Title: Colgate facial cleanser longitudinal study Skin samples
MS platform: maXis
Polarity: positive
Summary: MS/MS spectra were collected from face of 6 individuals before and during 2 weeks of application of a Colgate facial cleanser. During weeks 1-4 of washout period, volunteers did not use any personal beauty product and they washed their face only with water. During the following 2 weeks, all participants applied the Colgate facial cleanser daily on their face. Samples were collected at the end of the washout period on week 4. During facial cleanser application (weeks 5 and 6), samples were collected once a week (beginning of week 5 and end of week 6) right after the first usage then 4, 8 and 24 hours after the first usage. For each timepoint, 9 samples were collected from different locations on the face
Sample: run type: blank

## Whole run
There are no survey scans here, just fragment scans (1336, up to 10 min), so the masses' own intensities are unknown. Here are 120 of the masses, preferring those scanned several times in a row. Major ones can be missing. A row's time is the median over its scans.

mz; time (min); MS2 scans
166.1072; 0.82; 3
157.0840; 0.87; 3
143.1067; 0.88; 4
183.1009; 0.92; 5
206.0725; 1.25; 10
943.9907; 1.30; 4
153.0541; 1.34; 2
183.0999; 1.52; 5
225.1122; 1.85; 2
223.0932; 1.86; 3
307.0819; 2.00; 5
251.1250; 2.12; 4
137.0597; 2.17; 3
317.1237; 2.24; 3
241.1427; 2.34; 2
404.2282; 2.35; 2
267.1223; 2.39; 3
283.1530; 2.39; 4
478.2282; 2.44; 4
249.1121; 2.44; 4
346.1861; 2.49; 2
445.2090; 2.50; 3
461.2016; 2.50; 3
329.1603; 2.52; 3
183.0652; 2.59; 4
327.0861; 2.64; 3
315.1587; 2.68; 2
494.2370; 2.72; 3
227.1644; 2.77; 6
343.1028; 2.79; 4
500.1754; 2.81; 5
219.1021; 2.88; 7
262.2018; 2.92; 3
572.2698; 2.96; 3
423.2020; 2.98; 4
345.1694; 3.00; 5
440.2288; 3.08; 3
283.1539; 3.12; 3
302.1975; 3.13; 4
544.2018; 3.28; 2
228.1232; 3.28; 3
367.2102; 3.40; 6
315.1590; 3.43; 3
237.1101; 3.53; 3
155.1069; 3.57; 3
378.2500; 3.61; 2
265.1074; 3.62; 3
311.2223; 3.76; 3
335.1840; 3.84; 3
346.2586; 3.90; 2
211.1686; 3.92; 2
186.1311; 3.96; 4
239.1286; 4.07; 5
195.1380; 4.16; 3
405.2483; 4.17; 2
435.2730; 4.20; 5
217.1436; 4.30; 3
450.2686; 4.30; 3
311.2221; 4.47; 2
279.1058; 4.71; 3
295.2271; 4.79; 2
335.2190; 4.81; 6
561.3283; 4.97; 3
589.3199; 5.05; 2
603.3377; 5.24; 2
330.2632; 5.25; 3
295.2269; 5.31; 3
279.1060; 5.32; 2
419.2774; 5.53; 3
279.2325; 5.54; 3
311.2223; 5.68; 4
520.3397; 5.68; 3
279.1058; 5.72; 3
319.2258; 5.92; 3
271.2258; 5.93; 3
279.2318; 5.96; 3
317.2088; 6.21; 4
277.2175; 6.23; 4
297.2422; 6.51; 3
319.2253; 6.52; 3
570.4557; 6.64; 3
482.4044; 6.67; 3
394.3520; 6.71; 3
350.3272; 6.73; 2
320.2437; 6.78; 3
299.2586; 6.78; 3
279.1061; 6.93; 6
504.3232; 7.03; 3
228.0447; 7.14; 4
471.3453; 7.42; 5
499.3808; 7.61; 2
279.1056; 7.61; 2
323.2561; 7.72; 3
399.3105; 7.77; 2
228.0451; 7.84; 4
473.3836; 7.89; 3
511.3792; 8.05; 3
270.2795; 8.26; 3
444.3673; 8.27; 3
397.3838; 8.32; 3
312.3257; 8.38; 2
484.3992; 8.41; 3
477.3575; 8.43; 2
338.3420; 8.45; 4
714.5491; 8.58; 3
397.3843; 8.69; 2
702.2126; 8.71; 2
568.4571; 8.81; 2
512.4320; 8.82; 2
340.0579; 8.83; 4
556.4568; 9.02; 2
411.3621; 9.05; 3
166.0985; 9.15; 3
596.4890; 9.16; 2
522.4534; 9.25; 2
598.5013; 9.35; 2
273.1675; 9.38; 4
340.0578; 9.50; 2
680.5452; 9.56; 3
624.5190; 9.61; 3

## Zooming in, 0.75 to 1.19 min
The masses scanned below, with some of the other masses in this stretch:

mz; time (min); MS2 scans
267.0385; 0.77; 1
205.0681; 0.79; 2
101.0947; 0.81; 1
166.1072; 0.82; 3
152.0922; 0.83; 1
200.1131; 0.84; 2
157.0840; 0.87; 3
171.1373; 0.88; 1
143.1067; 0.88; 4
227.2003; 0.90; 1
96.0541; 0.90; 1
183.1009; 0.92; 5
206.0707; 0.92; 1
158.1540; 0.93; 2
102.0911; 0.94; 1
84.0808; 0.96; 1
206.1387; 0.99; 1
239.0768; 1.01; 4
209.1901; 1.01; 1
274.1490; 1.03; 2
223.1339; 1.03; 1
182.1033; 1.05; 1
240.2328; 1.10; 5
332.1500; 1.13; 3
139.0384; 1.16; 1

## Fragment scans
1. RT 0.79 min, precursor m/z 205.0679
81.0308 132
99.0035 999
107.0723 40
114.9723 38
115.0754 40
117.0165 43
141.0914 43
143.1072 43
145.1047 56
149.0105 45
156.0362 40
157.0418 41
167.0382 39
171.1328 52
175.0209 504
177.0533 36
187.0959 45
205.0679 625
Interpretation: Composition C6H14NaO6+; not identified further. This ion alone may not settle the call.

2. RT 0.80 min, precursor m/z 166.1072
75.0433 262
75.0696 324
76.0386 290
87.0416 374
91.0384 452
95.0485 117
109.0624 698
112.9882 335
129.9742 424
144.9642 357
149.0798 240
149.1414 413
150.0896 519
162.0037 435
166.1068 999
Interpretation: Ion formula probably C6H16NO4+. This spectrum alone may not be enough to confirm it.

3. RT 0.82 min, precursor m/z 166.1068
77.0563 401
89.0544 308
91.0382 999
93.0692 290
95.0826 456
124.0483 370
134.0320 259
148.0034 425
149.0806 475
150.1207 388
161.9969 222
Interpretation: Losses from the precursor: NH3 to 149.0806. By mass alone: 91.0382 C3H7O3+.

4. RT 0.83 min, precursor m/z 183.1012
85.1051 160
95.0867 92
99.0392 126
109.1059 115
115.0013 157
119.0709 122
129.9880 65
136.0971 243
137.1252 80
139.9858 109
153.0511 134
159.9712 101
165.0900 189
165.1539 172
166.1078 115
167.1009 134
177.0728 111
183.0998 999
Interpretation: Ion C10H15O3+, likely [M+H]+ of C10H14O3; structure open.

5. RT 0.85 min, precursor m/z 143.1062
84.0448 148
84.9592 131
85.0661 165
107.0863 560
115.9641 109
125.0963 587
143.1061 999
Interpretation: Ion C8H15O2+, likely [M+H]+ of C8H14O2; structure open.
Fragment ions:
- 107.0863 C8H11+ (2 H2O lost)
- 125.0963 C8H13O+ (H2O lost)
- 143.1061 C8H15O2+ precursor

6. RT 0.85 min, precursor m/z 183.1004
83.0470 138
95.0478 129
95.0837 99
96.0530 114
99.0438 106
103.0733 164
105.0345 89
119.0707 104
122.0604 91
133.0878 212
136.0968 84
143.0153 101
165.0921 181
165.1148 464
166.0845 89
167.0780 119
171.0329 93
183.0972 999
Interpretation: By mass alone: 119.0707 C5H11O3+.

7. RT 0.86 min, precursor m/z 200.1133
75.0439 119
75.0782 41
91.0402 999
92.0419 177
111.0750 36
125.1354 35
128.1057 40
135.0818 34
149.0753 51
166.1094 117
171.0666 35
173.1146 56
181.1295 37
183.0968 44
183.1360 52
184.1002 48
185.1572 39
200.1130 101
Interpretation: Ion formula probably C6H18NO6+. A better scan would help confirm this.
Fragment ions:
- 75.0439 C3H7O2+
- 200.1130 C6H18NO6+ precursor

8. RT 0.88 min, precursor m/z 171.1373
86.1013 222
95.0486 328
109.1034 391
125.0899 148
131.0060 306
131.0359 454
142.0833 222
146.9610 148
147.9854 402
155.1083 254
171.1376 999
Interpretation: Ion formula probably C10H19O2+. May be an in-source fragment.

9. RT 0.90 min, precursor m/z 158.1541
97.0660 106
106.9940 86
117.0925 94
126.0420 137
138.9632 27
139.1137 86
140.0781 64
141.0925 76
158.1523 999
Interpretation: Ion formula probably C9H20NO+.

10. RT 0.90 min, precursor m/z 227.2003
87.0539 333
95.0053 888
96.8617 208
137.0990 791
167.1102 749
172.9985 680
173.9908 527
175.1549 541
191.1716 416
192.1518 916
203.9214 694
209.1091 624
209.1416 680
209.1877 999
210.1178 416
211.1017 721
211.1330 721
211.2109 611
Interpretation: Ion formula probably C14H27O2+. Much of the strong signal is not assigned to this ion.

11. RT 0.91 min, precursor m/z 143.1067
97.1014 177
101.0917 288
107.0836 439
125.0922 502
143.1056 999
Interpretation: Ion formula probably C8H15O2+. A better scan would help confirm this.

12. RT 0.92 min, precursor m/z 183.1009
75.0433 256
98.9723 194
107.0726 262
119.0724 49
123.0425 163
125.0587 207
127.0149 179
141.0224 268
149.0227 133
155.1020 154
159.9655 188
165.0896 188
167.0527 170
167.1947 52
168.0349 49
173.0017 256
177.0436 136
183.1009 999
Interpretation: Ion formula probably C10H15O3+.

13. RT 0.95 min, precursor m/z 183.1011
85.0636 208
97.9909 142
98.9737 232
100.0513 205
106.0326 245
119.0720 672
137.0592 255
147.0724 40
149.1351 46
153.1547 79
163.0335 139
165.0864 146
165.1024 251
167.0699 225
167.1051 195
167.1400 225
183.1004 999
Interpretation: Ion C10H15O3+, likely [M+H]+ of C10H14O3; structure open.

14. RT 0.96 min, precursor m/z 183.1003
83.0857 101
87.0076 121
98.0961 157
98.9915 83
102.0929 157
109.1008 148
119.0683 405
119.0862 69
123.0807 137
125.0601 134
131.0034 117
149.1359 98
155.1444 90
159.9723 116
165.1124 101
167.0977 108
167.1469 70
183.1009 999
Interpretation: Ion formula probably C10H15O3+. A better scan would help confirm this.

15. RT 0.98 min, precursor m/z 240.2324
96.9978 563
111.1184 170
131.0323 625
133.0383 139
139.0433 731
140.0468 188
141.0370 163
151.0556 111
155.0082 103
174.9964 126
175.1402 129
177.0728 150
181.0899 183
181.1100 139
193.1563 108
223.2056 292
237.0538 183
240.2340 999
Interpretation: Ion formula probably C15H30NO+. A better scan would help confirm this. Much of the strong signal is not assigned to this ion.

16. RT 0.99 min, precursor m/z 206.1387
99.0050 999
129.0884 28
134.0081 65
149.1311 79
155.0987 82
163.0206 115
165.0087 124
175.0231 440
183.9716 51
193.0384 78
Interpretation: Ion formula probably C9H20NO4+. Much of the strong signal is not assigned to this ion.

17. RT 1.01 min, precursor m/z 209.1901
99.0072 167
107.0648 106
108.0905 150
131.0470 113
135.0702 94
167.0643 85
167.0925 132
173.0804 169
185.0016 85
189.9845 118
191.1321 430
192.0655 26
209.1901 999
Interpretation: Ion formula probably C14H25O+. This ion alone may not settle the call. Much of the strong signal is not assigned to this ion.

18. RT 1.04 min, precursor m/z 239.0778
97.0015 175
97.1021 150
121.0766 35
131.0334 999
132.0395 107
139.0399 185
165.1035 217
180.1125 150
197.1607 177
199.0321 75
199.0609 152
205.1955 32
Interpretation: Ranked ion formulas (unconfirmed): C9H11N4O4+ 0.10.

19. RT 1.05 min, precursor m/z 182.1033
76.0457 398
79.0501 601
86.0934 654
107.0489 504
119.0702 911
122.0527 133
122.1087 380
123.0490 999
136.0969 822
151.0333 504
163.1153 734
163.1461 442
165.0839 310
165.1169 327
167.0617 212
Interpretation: Losses from the precursor: CH2O2 to 136.0969. By mass alone: 136.0969 C5H14NO3+, 119.0702 C5H11O3+.

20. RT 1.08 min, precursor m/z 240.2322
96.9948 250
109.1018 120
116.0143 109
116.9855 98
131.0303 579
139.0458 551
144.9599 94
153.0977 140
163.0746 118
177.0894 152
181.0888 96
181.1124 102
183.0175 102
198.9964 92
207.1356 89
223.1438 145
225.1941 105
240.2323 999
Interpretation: Ion formula probably C15H30NO+. A better scan would help confirm this. Much of the strong signal is not assigned to this ion.

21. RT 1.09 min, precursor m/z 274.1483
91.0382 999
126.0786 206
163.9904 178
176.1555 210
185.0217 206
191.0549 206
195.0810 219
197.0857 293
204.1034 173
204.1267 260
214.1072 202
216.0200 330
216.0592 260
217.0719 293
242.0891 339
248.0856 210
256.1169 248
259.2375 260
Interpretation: By mass alone: 91.0382 C3H7O3+.

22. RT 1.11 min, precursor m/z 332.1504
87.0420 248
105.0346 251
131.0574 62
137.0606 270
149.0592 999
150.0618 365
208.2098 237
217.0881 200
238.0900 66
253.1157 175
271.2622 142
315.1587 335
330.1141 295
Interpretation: Ion formula probably C18H22NO5+. A better scan would help confirm this.

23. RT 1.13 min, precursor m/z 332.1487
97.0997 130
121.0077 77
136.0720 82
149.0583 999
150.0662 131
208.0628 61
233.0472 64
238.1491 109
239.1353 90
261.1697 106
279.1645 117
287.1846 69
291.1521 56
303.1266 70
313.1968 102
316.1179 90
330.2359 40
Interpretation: Ion formula probably C18H22NO5+.
Fragment ions:
- 97.0997 C7H13+
- 149.0583 C9H9O2+ (C9H13NO3 lost)
- 316.1179 C17H18NO5+ (CH4 lost)

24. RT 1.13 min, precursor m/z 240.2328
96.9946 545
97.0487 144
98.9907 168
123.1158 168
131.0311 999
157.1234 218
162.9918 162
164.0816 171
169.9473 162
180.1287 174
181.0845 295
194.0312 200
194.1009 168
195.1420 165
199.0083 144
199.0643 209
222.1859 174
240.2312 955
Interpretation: Ion formula probably C15H30NO+. A better scan would help confirm this. Much of the strong signal is not assigned to this ion.

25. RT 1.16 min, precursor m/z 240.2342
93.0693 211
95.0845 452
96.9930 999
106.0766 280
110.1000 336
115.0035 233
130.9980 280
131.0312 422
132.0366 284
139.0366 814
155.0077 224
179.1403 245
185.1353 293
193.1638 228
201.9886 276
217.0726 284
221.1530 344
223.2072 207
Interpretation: Losses from the precursor: NH3 to 223.2072.

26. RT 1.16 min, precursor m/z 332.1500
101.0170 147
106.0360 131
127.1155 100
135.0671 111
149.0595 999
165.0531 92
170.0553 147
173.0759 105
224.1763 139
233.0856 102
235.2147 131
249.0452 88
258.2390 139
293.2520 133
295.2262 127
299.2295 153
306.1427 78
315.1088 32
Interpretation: Ion formula probably C18H22NO5+. A better scan would help confirm this. Much of the strong signal is not assigned to this ion.

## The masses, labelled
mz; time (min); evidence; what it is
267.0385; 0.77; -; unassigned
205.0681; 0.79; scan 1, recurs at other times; probably C6H14NaO6+ (perhaps background, or a peak's tail)
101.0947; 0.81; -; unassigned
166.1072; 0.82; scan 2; tentatively C6H16NO4+
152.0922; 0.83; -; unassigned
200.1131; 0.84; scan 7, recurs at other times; tentatively C6H18NO6+ (perhaps background, or a peak's tail)
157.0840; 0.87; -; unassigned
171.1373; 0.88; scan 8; tentatively C10H19O2+
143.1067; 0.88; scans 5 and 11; probably C8H14O2 [M+H]+
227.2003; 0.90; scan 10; tentatively C14H27O2+ (the spectrum may be mixed)
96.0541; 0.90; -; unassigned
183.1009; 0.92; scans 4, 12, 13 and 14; probably C10H14O3 [M+H]+
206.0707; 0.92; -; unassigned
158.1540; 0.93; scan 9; tentatively C9H20NO+
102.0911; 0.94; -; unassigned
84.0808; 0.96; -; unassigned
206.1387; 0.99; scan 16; tentatively C9H20NO4+ (the spectrum may be mixed)
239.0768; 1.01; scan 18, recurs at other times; unassigned (perhaps background, or a peak's tail)
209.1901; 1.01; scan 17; tentatively C14H25O+ (the spectrum may be mixed)
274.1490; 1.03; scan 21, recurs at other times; unassigned (perhaps background, or a peak's tail)
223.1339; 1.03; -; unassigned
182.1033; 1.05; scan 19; unassigned
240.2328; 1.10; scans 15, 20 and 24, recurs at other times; tentatively C15H30NO+ (the spectrum may be mixed) (perhaps background, or a peak's tail)
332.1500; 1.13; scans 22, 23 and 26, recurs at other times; tentatively C18H22NO5+ (perhaps background, or a peak's tail)
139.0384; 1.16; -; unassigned